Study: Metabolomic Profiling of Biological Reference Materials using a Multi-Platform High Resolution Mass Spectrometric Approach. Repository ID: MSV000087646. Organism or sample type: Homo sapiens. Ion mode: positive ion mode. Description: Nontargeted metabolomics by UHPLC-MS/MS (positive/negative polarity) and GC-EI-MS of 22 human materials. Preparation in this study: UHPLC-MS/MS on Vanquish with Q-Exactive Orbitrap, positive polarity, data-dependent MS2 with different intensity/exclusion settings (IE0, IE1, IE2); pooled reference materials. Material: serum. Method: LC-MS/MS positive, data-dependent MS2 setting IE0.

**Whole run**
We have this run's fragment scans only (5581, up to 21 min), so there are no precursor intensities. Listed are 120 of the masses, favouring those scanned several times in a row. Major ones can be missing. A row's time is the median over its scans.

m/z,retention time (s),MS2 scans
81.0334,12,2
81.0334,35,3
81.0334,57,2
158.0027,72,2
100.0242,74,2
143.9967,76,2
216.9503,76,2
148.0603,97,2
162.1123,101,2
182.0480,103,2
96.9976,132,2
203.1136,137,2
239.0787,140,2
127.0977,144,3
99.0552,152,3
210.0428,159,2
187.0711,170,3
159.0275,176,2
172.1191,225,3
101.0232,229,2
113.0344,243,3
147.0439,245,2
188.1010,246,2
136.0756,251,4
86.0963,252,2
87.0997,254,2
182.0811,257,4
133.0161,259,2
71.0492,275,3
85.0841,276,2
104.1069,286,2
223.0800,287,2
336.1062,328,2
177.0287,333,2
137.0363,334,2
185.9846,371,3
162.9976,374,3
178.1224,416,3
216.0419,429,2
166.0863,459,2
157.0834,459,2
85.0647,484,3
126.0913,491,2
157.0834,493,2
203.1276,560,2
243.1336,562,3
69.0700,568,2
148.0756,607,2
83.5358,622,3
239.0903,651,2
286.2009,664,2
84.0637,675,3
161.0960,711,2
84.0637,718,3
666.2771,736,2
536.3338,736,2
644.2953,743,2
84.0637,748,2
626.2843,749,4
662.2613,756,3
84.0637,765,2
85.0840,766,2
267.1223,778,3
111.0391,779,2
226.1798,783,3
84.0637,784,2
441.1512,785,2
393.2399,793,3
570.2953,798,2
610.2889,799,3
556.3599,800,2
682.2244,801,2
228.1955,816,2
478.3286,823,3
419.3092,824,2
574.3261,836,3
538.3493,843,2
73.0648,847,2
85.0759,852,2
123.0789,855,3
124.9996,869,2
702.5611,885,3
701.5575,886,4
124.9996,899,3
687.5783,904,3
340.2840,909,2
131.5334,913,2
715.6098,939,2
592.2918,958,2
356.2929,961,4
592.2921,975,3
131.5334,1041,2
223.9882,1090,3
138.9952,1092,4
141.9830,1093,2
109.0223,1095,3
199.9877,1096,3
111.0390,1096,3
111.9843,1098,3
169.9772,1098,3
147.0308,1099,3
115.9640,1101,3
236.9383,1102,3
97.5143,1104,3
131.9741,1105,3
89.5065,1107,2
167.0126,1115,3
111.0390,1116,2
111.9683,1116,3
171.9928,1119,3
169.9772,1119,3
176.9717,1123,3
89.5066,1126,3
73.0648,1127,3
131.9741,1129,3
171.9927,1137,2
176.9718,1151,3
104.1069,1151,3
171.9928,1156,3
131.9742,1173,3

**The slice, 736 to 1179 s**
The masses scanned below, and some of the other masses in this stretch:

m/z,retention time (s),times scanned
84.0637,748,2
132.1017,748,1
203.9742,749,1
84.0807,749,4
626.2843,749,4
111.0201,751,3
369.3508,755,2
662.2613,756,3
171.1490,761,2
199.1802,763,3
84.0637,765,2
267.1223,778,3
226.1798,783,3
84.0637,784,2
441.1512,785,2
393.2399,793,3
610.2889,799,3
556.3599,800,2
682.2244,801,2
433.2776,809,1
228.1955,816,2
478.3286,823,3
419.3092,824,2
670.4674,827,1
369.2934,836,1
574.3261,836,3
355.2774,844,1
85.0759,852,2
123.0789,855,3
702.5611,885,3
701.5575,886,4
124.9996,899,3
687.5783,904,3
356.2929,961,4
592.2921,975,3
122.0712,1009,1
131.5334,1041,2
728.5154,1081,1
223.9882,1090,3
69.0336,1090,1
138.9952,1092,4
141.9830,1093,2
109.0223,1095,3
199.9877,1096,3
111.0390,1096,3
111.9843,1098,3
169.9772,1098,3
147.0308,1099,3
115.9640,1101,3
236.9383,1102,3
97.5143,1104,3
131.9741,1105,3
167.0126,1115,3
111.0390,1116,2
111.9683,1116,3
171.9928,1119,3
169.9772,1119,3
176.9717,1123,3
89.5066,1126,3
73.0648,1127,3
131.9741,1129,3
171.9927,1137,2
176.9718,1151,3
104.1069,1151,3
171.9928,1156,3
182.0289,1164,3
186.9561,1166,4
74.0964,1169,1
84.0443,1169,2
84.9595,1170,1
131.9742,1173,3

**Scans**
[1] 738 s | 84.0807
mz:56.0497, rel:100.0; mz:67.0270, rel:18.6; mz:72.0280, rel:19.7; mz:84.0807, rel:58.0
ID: Ion C5H10N+, likely [M+H]+ of C5H9N; structure open. (p = 0.98).
Ranked candidates for C5H9N [M+H]+: Pentanenitrile, CCCCC#N: 0.33 | 2-Methylbutyronitrile, CCC(C)C#N: 0.06 | 1-methyl-1-azaspiro[2.2]pentane, CN1CC12CC2: 0.04 | none of these: 0.57

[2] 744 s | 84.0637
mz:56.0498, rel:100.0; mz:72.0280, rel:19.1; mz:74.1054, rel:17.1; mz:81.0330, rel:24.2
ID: Ion C4H7N2+, likely [M+H]+ of C4H6N2; structure open. What was isolated is the M+1 isotope of that ion. (p = 0.75)

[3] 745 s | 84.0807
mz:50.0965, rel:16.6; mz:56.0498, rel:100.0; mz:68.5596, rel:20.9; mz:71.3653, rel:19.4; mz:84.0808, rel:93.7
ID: Losses from the precursor: C2H4 to 56.0498. Composition C5H10N+; not identified further. This scan alone may not settle the call. (p = 0.98)

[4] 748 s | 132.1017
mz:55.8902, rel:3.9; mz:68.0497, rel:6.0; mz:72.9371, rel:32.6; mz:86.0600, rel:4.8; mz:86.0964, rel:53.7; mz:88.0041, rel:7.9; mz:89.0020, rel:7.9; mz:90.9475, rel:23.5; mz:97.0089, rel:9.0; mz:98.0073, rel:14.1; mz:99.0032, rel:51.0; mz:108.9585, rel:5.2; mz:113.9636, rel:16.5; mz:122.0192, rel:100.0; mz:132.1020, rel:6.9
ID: Losses from the precursor: CH2O2 to 86.0964. Assigned product ions: 86.0964 C5H12N+, 86.0600 C4H8NO+, 68.0497 C4H6N+. Ion C6H14NO2+, likely [M+H]+ of C6H13NO2; structure open. Much of the strong signal is not assigned to this ion.

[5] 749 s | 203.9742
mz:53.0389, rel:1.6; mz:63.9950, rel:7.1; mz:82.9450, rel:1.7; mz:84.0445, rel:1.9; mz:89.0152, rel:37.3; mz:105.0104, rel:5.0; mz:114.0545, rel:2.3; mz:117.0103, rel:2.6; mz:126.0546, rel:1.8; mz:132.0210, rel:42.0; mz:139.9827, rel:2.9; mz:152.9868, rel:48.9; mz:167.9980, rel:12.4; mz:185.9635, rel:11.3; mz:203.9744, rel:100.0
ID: Losses from the precursor: H2O to 185.9635, HCl to 167.9980. Peaks explained: 185.9635 C5H7Cl3N+, 167.9980 C5H8Cl2NO+, 152.9868 C5H7Cl2O+, 105.0104 C4H6ClO+, 89.0152 C4H6Cl+, 63.9950 CH3ClN+. Ion C5H9Cl3NO+, likely [M+H]+ of C5H8Cl3NO; structure open. (p = 0.80)

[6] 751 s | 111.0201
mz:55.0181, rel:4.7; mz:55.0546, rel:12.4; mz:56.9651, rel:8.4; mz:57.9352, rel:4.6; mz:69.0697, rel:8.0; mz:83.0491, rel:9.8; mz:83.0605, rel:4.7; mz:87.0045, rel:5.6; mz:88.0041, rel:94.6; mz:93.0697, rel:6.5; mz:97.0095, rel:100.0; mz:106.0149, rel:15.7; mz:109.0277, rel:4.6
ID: No confident match or formula.

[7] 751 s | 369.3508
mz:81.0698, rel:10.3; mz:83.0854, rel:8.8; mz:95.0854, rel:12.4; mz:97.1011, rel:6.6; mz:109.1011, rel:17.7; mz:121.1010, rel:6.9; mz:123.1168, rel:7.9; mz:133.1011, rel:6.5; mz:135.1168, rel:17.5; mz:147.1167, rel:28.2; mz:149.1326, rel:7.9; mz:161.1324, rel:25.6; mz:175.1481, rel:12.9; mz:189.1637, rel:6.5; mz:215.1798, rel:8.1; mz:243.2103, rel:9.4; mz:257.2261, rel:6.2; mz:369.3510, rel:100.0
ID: Peaks explained: 161.1324 C12H17+, 147.1167 C11H15+, 109.1011 C8H13+. Composition C27H45+; not identified further. (p = 1.00) Class: Steroids and steroid derivatives.

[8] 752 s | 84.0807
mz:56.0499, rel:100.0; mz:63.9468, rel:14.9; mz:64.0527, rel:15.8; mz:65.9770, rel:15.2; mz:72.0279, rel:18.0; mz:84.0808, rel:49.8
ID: Ion C5H10N+, likely [M+H]+ of C5H9N; structure open. (p = 0.94).
Ranked candidates for C5H9N [M+H]+: Pentanenitrile, CCCCC#N: 0.33 | 2-Methylbutyronitrile, CCC(C)C#N: 0.06 | 1-methyl-1-azaspiro[2.2]pentane, CN1CC12CC2: 0.04 | none of these: 0.57

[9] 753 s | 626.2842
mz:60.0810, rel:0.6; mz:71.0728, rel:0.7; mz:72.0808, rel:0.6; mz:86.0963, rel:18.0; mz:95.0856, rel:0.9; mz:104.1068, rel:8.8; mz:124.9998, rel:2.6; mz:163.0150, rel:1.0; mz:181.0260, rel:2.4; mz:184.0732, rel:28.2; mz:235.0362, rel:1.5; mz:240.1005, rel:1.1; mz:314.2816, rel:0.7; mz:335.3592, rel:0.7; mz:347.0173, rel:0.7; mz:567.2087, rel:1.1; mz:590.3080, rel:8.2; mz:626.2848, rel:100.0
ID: Losses from the precursor: HCl to 590.3080. Fragments with one fitting formula: 104.1068 C5H14NO+, 86.0963 C5H12N+. Possible markers: 104.1068 (choline).

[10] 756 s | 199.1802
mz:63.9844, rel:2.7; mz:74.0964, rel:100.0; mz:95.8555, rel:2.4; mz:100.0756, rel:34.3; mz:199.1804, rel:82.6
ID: Peaks explained: 100.0756 C5H10NO+, 74.0964 C4H12N+. Ion C11H23N2O+, likely [M+H]+ of C11H22N2O; structure open. (p = 0.95). Class: Organic carbonic acids and derivatives.
Ranked candidates for C11H22N2O [M+H]+: 3-cyclohexyl-1,1-diethylurea, CCN(CC)C(=O)NC1CCCCC1: 0.47 | none of these: 0.53

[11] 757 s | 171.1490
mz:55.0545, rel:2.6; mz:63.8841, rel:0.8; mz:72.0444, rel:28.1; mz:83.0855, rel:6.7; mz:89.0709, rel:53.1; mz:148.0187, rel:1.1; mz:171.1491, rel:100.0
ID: Assigned product ions: 89.0709 C3H9N2O+, 72.0444 C3H6NO+. Ion C9H19N2O+, likely [M+H]+ of C9H18N2O; structure open. (p = 0.90).
Ranked candidates for C9H18N2O [M+H]+: 3-Cyclohexyl-1,1-dimethylurea, CN(C)C(=O)NC1CCCCC1: 0.28 | none of these: 0.72

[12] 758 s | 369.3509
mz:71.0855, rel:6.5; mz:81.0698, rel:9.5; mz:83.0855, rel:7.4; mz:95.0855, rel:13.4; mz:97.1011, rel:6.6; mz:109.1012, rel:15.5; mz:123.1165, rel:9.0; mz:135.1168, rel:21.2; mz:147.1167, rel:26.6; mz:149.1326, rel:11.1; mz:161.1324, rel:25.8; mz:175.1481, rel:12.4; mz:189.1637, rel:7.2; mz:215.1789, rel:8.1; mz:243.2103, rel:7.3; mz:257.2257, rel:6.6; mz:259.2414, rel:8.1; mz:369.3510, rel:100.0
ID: Peaks explained: 175.1481 C13H19+, 161.1324 C12H17+, 147.1167 C11H15+, 135.1168 C10H15+, 109.1012 C8H13+, 95.0855 C7H11+. Composition C27H45+; not identified further. (p = 1.00) Class: Steroids and steroid derivatives.

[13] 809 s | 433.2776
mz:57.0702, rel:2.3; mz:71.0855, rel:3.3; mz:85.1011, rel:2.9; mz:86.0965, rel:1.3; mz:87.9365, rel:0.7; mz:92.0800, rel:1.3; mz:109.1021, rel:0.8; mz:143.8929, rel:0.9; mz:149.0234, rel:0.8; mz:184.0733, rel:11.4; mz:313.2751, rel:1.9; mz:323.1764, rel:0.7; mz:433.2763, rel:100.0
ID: Fragments with one fitting formula: 86.0965 C5H12N+, 85.1011 C6H13+, 71.0855 C5H11+, 57.0702 C4H9+.

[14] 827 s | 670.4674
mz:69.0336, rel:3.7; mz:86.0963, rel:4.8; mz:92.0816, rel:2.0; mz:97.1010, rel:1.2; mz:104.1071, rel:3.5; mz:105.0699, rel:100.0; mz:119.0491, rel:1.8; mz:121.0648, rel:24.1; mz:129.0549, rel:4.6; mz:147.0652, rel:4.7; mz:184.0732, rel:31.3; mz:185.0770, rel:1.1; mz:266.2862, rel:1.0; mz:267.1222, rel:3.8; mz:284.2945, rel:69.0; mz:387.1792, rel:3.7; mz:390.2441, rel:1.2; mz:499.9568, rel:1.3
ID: Candidate ion formulas, none certain: C40H64NO7+, score 0.74. The first would be C40H63NO7 as [M+H]+. Under C40H64NO7+: assigned product ions: 284.2945 C18H38NO+, 121.0648 C8H9O+, 105.0699 C8H9+, 86.0963 C5H12N+.

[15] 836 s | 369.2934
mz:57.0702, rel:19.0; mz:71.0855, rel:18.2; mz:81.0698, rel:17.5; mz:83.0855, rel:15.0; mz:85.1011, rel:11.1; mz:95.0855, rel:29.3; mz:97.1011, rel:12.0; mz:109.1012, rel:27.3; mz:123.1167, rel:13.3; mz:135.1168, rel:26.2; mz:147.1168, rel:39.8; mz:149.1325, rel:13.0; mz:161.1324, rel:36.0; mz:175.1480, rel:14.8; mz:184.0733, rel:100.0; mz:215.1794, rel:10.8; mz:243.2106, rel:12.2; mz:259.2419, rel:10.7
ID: Fragments with one fitting formula: 161.1324 C12H17+, 147.1168 C11H15+, 135.1168 C10H15+, 109.1012 C8H13+, 95.0855 C7H11+.

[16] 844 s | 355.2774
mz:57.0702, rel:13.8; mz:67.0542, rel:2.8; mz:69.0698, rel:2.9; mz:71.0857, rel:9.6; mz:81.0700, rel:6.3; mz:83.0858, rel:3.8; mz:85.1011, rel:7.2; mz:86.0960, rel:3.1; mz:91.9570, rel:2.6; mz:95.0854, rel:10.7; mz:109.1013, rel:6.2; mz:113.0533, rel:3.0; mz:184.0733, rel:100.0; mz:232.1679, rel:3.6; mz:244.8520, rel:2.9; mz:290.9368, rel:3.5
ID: Fragments with one fitting formula: 95.0854 C7H11+, 85.1011 C6H13+, 81.0700 C6H9+, 71.0857 C5H11+, 57.0702 C4H9+.

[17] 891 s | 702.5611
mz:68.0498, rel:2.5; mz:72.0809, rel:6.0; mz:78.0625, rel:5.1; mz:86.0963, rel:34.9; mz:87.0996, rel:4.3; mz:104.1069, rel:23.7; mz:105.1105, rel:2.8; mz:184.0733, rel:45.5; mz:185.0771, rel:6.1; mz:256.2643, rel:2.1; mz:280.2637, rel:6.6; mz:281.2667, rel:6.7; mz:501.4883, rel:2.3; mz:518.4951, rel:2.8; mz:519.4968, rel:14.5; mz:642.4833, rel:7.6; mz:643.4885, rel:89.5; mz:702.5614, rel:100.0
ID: Losses from the precursor: C3H9N to 643.4885. Tentative composition C39H78N2O6P+. What was isolated is the M+1 isotope of that ion. (p = 0.88)

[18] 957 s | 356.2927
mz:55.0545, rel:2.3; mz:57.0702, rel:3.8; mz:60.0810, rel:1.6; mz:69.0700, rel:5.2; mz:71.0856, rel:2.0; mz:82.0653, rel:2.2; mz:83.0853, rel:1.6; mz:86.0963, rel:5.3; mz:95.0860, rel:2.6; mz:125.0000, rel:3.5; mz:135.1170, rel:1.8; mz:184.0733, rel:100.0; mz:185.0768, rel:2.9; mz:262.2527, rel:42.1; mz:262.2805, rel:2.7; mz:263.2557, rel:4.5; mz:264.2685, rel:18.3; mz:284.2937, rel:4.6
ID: Fragments with one fitting formula: 86.0963 C5H12N+, 69.0700 C5H9+.

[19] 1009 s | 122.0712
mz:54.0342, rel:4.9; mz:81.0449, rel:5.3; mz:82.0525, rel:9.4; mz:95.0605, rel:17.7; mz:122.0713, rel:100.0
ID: Losses from the precursor: HCN to 95.0605. Fragment formulas: 95.0605 C5H7N2+, 81.0449 C4H5N2+, 54.0342 C3H4N+. Ion C6H8N3+, likely [M+H]+ of C6H7N3; structure open. (p = 0.83).
Ranked candidates for C6H9N3O [M+H-H2O]+: 4-Amino-5-hydroxymethyl-2-methylpyrimidine, Cc1ncc(CO)c(=N)[nH]1: 0.12 | none of these: 0.88

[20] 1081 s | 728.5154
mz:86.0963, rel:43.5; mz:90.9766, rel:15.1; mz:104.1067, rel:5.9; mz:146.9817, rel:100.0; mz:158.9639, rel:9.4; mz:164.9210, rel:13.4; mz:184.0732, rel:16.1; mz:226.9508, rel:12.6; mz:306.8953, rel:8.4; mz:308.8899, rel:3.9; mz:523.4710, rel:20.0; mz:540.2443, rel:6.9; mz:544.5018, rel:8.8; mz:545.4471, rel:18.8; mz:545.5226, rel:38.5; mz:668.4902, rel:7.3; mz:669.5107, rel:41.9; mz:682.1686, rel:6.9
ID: Fragments: 146.9817 C2H5NaO4P+, 104.1067 C5H14NO+, 86.0963 C5H12N+. Ion C38H76NNaO8P+, likely [M+Na]+ of C38H76NO8P; structure open. (p = 0.78) Class: Glycerophospholipids.

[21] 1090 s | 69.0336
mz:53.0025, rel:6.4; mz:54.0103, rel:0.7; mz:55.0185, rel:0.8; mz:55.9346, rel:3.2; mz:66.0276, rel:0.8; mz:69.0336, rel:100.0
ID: Tentative composition C4H5O+. May be an in-source fragment. (p = 0.90)

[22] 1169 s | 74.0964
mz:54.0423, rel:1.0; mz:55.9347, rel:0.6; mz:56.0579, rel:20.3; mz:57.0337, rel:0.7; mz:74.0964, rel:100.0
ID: Composition C4H12N+; not identified further.

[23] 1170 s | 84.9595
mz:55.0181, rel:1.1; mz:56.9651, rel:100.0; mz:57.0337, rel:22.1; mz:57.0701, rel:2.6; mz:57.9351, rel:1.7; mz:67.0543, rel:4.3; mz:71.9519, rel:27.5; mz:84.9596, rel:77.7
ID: Reads as inorganic or metal-containing ion. (p = 0.80)

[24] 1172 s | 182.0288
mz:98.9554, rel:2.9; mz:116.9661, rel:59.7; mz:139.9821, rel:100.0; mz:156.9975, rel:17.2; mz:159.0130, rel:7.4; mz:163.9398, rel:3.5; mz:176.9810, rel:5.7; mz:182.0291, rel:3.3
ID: Reads as inorganic or metal-containing ion. (p = 0.80)

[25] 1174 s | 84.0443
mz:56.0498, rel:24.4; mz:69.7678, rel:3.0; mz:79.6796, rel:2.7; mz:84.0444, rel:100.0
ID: Losses from the precursor: CO to 56.0498. Ion C4H6NO+, likely [M+H]+ of C4H5NO; structure open. This scan alone may not settle the call. (p = 0.85).
Ranked candidates for C4H5NO [M+H]+: 3-methylideneazetidin-2-one, C=C1CNC1=O: 0.06 | allyl isocyanate, C=CCN=C=O: 0.04 | none of these: 0.90

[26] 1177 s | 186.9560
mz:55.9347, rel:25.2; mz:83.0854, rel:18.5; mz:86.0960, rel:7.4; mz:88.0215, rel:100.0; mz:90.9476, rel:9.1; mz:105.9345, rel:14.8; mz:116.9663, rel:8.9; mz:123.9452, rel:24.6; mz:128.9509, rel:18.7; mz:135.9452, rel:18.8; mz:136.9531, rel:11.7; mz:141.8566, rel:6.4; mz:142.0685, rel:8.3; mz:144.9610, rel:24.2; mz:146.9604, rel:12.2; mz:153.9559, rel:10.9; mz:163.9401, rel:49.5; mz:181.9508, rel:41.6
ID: Reads as inorganic or metal-containing ion. (p = 0.80)

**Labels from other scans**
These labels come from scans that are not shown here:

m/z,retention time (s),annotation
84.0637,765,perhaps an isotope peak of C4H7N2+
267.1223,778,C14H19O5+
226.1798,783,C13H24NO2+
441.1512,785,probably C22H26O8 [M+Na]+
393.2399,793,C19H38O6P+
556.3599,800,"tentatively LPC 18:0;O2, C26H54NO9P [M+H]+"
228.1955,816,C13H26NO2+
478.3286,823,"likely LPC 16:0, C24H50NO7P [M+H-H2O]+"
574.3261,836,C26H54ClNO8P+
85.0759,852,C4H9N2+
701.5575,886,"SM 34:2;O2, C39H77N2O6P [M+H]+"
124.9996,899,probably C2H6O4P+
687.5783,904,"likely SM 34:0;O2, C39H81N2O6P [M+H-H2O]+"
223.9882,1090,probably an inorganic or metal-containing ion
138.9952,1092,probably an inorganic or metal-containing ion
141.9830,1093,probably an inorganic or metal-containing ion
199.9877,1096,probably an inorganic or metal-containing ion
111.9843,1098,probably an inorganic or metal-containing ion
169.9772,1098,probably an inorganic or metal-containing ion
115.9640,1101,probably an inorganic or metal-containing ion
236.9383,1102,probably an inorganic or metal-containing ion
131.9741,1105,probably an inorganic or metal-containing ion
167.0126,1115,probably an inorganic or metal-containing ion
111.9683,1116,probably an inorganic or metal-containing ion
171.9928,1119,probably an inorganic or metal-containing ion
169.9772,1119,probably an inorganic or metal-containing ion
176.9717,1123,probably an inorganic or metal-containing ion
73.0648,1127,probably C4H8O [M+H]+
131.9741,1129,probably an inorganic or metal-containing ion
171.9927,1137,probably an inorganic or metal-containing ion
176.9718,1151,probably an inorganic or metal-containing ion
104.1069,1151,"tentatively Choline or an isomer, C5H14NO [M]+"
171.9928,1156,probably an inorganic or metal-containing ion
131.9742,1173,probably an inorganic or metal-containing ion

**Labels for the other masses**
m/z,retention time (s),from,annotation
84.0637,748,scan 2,perhaps an isotope peak of C4H7N2+
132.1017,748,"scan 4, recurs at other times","probably C6H13NO2 [M+H]+ (the spectrum may be mixed) (perhaps background, or a peak's tail)"
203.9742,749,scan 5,probably C5H8Cl3NO [M+H]+
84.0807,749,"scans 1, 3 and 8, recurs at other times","probably C5H9N [M+H]+ (perhaps background, or a peak's tail)"
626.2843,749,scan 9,not assigned
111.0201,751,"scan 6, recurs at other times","not assigned (perhaps background, or a peak's tail)"
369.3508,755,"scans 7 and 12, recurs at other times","C27H45+ (perhaps background, or a peak's tail)"
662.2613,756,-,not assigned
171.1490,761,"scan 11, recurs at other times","probably C9H18N2O [M+H]+ (perhaps background, or a peak's tail)"
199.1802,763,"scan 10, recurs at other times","probably C11H22N2O [M+H]+ (perhaps background, or a peak's tail)"
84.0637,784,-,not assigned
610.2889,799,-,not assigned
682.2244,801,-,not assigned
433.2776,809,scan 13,not assigned
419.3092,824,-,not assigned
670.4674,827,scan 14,not assigned
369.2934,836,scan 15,not assigned
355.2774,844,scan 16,not assigned
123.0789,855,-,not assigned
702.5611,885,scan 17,perhaps an isotope peak of C39H78N2O6P+
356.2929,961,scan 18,not assigned
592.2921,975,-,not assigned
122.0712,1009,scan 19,probably C6H7N3 [M+H]+
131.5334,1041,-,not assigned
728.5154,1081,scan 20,probably C38H76NO8P [M+Na]+
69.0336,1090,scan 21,tentatively C4H5O+
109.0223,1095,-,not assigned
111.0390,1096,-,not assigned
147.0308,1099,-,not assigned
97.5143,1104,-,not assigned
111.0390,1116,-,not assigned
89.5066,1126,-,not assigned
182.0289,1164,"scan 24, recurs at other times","probably an inorganic or metal-containing ion (perhaps background, or a peak's tail)"
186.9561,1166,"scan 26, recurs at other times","probably an inorganic or metal-containing ion (perhaps background, or a peak's tail)"
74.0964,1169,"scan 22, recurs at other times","probably C4H12N+ (perhaps background, or a peak's tail)"
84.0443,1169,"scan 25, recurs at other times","probably C4H5NO [M+H]+ (perhaps background, or a peak's tail)"
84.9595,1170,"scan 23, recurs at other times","probably an inorganic or metal-containing ion (perhaps background, or a peak's tail)"